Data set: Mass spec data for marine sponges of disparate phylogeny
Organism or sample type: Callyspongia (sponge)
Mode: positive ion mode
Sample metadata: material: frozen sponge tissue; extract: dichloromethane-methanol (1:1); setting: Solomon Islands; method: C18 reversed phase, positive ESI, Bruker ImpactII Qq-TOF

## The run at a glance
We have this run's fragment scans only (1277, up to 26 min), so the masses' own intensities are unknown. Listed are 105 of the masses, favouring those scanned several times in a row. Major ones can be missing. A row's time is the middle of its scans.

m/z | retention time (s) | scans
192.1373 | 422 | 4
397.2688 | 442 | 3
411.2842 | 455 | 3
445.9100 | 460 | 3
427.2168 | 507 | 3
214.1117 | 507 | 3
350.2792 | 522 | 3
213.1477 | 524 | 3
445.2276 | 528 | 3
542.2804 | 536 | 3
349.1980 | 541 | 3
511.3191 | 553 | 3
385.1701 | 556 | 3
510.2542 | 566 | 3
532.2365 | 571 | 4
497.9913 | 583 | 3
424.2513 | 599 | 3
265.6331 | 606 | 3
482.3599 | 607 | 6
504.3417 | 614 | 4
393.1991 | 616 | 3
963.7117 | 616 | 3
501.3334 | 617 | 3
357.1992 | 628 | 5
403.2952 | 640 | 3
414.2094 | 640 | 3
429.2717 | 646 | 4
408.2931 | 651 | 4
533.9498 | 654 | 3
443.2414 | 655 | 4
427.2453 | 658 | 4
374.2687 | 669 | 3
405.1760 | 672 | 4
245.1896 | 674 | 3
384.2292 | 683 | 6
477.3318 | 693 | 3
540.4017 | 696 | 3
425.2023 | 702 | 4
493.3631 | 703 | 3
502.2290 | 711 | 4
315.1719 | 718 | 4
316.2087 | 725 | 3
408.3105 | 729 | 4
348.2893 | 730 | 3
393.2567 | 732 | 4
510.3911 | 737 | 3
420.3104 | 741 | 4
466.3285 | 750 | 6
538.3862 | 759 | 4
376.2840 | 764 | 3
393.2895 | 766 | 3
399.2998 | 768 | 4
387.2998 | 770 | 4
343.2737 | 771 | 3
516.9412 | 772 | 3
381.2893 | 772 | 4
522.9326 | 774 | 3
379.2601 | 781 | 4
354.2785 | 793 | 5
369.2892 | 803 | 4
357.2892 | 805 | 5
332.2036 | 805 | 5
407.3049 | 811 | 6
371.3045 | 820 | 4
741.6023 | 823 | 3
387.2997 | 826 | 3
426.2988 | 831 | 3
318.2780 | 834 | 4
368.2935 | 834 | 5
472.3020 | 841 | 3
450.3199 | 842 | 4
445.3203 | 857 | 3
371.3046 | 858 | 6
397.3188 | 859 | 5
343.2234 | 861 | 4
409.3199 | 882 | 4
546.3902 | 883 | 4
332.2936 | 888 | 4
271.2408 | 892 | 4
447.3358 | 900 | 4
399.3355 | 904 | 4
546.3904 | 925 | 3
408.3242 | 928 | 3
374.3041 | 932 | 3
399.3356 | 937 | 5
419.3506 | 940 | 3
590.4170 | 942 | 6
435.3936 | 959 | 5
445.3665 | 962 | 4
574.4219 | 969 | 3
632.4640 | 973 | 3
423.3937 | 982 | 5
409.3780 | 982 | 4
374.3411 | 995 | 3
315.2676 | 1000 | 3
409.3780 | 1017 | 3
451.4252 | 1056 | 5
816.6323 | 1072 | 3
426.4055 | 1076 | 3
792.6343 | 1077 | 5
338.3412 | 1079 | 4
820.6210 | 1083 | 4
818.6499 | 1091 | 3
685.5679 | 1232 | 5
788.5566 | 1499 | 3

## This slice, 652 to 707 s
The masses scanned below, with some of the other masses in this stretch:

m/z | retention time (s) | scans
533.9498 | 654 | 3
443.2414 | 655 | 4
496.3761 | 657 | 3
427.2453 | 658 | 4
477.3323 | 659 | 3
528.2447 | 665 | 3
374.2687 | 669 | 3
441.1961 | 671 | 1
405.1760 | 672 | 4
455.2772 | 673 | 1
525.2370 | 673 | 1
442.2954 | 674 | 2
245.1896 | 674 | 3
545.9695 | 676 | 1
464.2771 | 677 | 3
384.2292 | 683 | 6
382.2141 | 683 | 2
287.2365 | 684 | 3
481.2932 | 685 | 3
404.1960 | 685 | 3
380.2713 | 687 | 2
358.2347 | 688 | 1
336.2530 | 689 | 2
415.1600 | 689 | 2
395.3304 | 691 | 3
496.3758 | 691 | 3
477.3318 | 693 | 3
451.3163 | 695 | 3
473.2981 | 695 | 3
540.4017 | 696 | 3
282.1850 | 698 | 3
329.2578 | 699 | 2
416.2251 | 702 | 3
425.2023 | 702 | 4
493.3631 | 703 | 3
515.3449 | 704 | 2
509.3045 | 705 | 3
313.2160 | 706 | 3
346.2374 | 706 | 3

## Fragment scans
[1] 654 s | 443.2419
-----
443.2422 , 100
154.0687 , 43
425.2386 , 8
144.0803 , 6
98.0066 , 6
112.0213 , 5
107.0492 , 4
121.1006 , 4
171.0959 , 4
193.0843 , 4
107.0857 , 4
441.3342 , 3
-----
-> Ion formula probably C26H35O6+. This ion alone may not settle the call.

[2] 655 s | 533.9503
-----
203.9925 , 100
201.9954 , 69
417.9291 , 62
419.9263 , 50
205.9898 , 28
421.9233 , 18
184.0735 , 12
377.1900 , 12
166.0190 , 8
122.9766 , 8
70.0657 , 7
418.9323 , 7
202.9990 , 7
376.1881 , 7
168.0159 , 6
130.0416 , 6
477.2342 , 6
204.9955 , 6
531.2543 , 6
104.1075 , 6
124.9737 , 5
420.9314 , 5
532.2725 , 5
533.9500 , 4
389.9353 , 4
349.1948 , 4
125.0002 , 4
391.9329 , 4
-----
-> Fragments with one fitting formula: 104.1075 C5H14NO+, 70.0657 C4H8N+.

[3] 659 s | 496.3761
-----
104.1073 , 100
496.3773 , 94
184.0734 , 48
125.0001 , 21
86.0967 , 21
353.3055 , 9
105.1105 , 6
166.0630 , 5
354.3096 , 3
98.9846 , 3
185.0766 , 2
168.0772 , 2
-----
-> Probably LPC O-17:0, C25H54NO6P, as [M+H]+.
Annotated peaks:
496.3773 = precursor
353.3055 = C22H41O3+
184.0734 = C5H15NO4P+
166.0630 = C5H13NO3P+
125.0001 = C2H6O4P+
104.1073 = C5H14NO+
86.0967 = C5H12N+

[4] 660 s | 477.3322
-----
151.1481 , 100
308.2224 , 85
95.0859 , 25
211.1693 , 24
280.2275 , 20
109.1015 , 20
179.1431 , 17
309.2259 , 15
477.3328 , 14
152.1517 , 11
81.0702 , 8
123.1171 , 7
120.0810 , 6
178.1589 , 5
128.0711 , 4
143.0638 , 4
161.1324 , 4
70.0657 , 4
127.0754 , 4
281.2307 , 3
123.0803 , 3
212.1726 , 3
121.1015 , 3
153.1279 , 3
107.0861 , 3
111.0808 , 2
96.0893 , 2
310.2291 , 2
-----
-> Candidate ion formulas, none certain: C27H45N2O5+ 0.23. Fragments with one fitting formula: 151.1481 C11H19+, 123.1171 C9H15+, 120.0810 C8H10N+, 109.1015 C8H13+, 95.0859 C7H11+, 81.0702 C6H9+.

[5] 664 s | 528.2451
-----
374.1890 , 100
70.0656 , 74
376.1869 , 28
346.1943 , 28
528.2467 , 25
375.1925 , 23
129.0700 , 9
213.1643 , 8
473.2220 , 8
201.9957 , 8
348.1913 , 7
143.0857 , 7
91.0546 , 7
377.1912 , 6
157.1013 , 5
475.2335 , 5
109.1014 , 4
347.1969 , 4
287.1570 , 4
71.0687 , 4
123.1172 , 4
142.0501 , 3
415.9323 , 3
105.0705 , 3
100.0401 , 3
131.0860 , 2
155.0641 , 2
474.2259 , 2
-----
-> Fragments with one fitting formula: 157.1013 C12H13+, 143.0857 C11H11+, 129.0700 C10H9+, 91.0546 C7H7+, 70.0656 C4H8N+. Possible markers: 70.0656 (proline immonium).

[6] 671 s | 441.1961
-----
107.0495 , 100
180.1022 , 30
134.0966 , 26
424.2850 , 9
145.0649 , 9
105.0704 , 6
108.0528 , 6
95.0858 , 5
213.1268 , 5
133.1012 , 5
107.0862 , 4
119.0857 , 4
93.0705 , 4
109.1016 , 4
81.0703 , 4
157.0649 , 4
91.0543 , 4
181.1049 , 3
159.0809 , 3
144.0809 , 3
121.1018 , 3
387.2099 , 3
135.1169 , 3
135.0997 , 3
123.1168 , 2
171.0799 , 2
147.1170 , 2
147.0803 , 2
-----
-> Fragments with one fitting formula: 134.0966 C9H12N+, 107.0495 C7H7O+, 105.0704 C8H9+, 95.0858 C7H11+.

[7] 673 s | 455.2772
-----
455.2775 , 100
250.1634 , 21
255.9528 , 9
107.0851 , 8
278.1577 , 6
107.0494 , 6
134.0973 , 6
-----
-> Ion formula probably C26H40NaO5+. This ion alone may not settle the call.

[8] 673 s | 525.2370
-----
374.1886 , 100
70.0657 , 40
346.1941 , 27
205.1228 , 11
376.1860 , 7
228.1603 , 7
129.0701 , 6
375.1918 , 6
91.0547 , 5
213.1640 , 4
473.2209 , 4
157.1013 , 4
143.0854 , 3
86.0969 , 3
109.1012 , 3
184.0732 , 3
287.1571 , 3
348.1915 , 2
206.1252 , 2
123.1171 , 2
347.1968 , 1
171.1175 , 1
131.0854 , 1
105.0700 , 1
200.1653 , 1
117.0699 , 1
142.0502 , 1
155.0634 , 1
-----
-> Fragments with one fitting formula: 129.0701 C10H9+, 70.0657 C4H8N+. Possible markers: 70.0657 (proline immonium).

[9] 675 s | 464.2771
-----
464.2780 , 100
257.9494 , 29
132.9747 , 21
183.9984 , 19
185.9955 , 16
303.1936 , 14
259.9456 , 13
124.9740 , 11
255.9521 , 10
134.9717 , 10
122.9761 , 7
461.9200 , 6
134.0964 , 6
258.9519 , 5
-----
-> Ion formula C27H39NNaO4+; adduct and structure open. This ion alone may not settle the call.

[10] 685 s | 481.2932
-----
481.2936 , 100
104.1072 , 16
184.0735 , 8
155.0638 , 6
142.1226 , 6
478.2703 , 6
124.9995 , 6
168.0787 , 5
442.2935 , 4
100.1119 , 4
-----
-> Fragments with one fitting formula: 142.1226 C8H16NO+, 104.1072 C5H14NO+, 100.1119 C6H14N+. Possible markers: 104.1072 (choline).

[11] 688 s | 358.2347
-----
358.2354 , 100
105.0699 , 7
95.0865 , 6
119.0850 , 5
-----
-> Ion formula probably C20H33NNaO3+.
Structure candidates for C20H33NO3 [M+Na]+, most likely first:
0.11 CC(=O)OCC12COC(CN3CCCCC3)C(C(C)=CC1C)C2C
0.08 CC12CCC(O)CC1CCC1C2CCC2(C)C(C=NO)CCC12O
0.07 CC1(O)CCC2(C)C(CCC3C2CCC2(C)C3CCC2[N+](=O)[O-])C1
0.74 not listed
Annotated peaks:
358.2354 = precursor
119.0850 = C9H11+
105.0699 = C8H9+

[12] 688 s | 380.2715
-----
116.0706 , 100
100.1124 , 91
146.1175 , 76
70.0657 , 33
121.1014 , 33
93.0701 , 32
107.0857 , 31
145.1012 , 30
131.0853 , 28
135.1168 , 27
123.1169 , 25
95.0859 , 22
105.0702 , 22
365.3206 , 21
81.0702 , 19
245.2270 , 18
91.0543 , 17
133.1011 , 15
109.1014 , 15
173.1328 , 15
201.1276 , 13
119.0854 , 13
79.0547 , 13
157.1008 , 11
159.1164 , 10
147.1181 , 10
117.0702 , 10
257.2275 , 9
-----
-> Fragments with one fitting formula: 173.1328 C13H17+, 159.1164 C12H15+, 157.1008 C12H13+, 146.1175 C7H16NO2+, 145.1012 C11H13+, 135.1168 C10H15+, 133.1011 C10H13+, 131.0853 C10H11+, 123.1169 C9H15+, 121.1014 C9H13+, 119.0854 C9H11+, 117.0702 C9H9+, 116.0706 C5H10NO2+, 109.1014 C8H13+, 107.0857 C8H11+, 105.0702 C8H9+, 100.1124 C6H14N+, 95.0859 C7H11+, 93.0701 C7H9+, 91.0543 C7H7+, 81.0702 C6H9+, 79.0547 C6H7+, 70.0657 C4H8N+. Possible markers: 91.0543 (benzyl or tropylium), 70.0657 (proline immonium).

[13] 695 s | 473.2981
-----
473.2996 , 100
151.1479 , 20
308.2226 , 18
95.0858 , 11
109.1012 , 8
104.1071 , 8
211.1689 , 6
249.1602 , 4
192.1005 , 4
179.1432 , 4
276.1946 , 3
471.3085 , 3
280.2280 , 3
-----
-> Candidate ion formulas, none certain: C27H41N2O5+ 0.11. Fragments with one fitting formula: 151.1479 C11H19+, 109.1012 C8H13+, 104.1071 C5H14NO+, 95.0858 C7H11+. Possible markers: 104.1071 (choline).

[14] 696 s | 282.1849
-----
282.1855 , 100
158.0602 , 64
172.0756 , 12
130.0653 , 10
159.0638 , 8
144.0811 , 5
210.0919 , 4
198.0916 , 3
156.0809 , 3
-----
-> Likely formula C19H23NO ([M+H]+, ion C19H24NO+).
Annotated peaks:
282.1855 = precursor
198.0916 = C13H12NO+ (loss of C6H12)
172.0756 = C11H10NO+
158.0602 = C10H8NO+
144.0811 = C10H10N+
130.0653 = C9H8N+

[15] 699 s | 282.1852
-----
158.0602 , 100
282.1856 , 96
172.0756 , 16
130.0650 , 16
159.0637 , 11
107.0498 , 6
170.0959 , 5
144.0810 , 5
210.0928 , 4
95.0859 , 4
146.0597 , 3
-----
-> Likely formula C19H23NO ([M+H]+, ion C19H24NO+).
Annotated peaks:
282.1856 = precursor
172.0756 = C11H10NO+
170.0959 = C12H12N+
158.0602 = C10H8NO+
144.0810 = C10H10N+
130.0650 = C9H8N+
107.0498 = C7H7O+

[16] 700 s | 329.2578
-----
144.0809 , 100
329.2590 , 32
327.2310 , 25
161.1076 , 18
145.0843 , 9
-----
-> Likely formula C21H32N2O ([M+H]+, ion C21H33N2O+). Class: Indoles and derivatives.
Structure candidates for C21H32N2O [M+H]+, most likely first:
0.07 tryptamine-C11:0, CCCCCCCCCCC(=O)NCCc1c[nH]c2ccccc12 (in silico)
0.93 not listed
Annotated peaks:
329.2590 = precursor
161.1076 = C10H13N2+
144.0809 = C10H10N+

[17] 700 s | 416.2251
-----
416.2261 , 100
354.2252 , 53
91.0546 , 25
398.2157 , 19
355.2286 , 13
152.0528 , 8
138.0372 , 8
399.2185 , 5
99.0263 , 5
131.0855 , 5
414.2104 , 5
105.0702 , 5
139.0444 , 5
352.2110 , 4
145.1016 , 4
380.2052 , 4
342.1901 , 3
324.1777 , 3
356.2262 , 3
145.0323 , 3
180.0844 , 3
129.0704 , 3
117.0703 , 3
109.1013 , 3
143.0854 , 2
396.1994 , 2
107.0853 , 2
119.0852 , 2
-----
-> Likely formula C24H33NO3S ([M+H]+, ion C24H34NO3S+).
Annotated peaks:
416.2261 = precursor
398.2157 = C24H32NO2S+ (loss of H2O)
354.2252 = C23H32NS+ (loss of CH2O3)
324.1777 = C21H26NS+ (loss of C3H8O3)
180.0844 = C10H14NS+
152.0528 = C8H10NS+
145.1016 = C11H13+
145.0323 = C6H9O2S+
143.0854 = C11H11+
138.0372 = C7H8NS+
131.0855 = C10H11+
129.0704 = C10H9+
119.0852 = C9H11+
117.0703 = C9H9+
109.1013 = C8H13+
107.0853 = C8H11+
105.0702 = C8H9+
99.0263 = C5H7S+
91.0546 = C7H7+

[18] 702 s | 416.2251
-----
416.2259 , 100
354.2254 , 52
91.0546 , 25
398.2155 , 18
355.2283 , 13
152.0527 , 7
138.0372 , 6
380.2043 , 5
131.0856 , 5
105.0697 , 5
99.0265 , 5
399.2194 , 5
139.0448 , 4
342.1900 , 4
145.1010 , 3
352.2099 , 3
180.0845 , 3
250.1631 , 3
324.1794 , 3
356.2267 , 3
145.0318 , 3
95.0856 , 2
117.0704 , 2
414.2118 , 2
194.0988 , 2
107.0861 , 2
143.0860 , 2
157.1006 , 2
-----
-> Likely formula C24H33NO3S ([M+H]+, ion C24H34NO3S+).
Annotated peaks:
416.2259 = precursor
398.2155 = C24H32NO2S+ (loss of H2O)
380.2043 = C24H30NOS+ (loss of 2 H2O)
354.2254 = C23H32NS+ (loss of CH2O3)
352.2099 = C23H30NS+ (loss of CH2O2 + H2O)
194.0988 = C11H16NS+
180.0845 = C10H14NS+
152.0527 = C8H10NS+
145.1010 = C11H13+
145.0318 = C6H9O2S+
138.0372 = C7H8NS+
131.0856 = C10H11+
117.0704 = C9H9+
105.0697 = C8H9+
99.0265 = C5H7S+
95.0856 = C7H11+
91.0546 = C7H7+

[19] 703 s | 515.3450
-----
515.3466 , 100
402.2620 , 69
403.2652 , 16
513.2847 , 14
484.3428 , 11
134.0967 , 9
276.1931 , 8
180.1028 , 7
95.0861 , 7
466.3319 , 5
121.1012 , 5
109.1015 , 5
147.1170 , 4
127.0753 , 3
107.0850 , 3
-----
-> Ion formula C28H48N2NaO5+; adduct and structure open. Class: Carboxylic acids and derivatives. This ion alone may not settle the call.
Annotated peaks:
515.3466 = precursor
276.1931 = C15H27NNaO2+
147.1170 = C11H15+
134.0967 = C9H12N+
127.0753 = C7H11O2+
121.1012 = C9H13+
109.1015 = C8H13+
107.0850 = C8H11+
95.0861 = C7H11+

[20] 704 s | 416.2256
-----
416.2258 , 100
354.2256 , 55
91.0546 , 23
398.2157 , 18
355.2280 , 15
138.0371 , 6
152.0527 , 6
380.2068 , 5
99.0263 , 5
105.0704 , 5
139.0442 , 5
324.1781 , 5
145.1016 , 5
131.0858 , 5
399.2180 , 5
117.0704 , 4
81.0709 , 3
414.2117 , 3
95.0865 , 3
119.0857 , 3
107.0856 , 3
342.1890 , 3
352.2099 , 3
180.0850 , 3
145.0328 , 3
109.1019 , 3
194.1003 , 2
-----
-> Likely formula C24H33NO3S ([M+H]+, ion C24H34NO3S+).
Annotated peaks:
416.2258 = precursor
398.2157 = C24H32NO2S+ (loss of H2O)
354.2256 = C23H32NS+ (loss of CH2O3)
352.2099 = C23H30NS+ (loss of CH2O2 + H2O)
342.1890 = C21H28NOS+ (loss of C3H6O2)
324.1781 = C21H26NS+ (loss of C3H8O3)
152.0527 = C8H10NS+
145.1016 = C11H13+
138.0371 = C7H8NS+
131.0858 = C10H11+
119.0857 = C9H11+
117.0704 = C9H9+
107.0856 = C8H11+
105.0704 = C8H9+
99.0263 = C5H7S+
91.0546 = C7H7+

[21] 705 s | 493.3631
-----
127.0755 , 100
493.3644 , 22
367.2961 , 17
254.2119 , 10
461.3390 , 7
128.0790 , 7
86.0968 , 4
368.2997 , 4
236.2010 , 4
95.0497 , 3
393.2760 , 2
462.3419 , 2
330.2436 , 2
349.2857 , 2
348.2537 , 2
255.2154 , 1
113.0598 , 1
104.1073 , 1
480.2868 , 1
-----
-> Likely formula C28H48N2O5 ([M+H]+, ion C28H49N2O5+). Class: Carboxylic acids and derivatives.
Annotated peaks:
493.3644 = precursor
367.2961 = C21H39N2O3+
254.2119 = C15H28NO2+
127.0755 = C7H11O2+
86.0968 = C5H12N+

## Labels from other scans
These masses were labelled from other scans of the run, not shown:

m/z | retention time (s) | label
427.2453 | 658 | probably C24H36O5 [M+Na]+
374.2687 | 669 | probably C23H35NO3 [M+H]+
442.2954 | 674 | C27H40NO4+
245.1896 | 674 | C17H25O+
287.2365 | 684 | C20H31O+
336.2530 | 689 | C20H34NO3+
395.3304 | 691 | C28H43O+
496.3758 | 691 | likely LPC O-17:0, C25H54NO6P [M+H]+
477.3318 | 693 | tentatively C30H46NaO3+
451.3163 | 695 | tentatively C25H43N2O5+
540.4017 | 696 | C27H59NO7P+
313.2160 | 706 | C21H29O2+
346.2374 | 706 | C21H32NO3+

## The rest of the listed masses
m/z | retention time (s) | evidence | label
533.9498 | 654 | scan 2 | unknown
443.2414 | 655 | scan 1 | tentatively C26H35O6+
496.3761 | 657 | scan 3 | likely LPC O-17:0, C25H54NO6P [M+H]+
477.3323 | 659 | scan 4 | unknown
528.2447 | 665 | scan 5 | unknown
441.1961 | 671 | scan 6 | unknown
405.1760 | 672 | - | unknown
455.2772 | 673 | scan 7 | tentatively C26H40NaO5+
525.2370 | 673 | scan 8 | unknown
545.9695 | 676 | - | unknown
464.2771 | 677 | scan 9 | probably C27H39NNaO4+
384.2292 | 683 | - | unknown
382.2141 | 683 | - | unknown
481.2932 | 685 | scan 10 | unknown
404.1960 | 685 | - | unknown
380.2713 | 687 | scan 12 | unknown
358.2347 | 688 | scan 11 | tentatively C20H33NNaO3+
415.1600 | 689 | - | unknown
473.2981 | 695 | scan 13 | unknown
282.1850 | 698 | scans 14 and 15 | probably C19H23NO [M+H]+
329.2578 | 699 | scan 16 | probably C21H32N2O [M+H]+
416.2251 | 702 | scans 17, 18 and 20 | probably C24H33NO3S [M+H]+
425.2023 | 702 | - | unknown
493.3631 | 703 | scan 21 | probably C28H48N2O5 [M+H]+
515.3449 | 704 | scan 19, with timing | probably [M+Na]+ of the molecule that gives 493.3631 (C28H48N2O5)
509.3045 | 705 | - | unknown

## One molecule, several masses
- At 703 s, 2 masses probably come from one molecule, C28H48N2O5: 493.3631 [M+H]+ and 515.3449 [M+Na]+.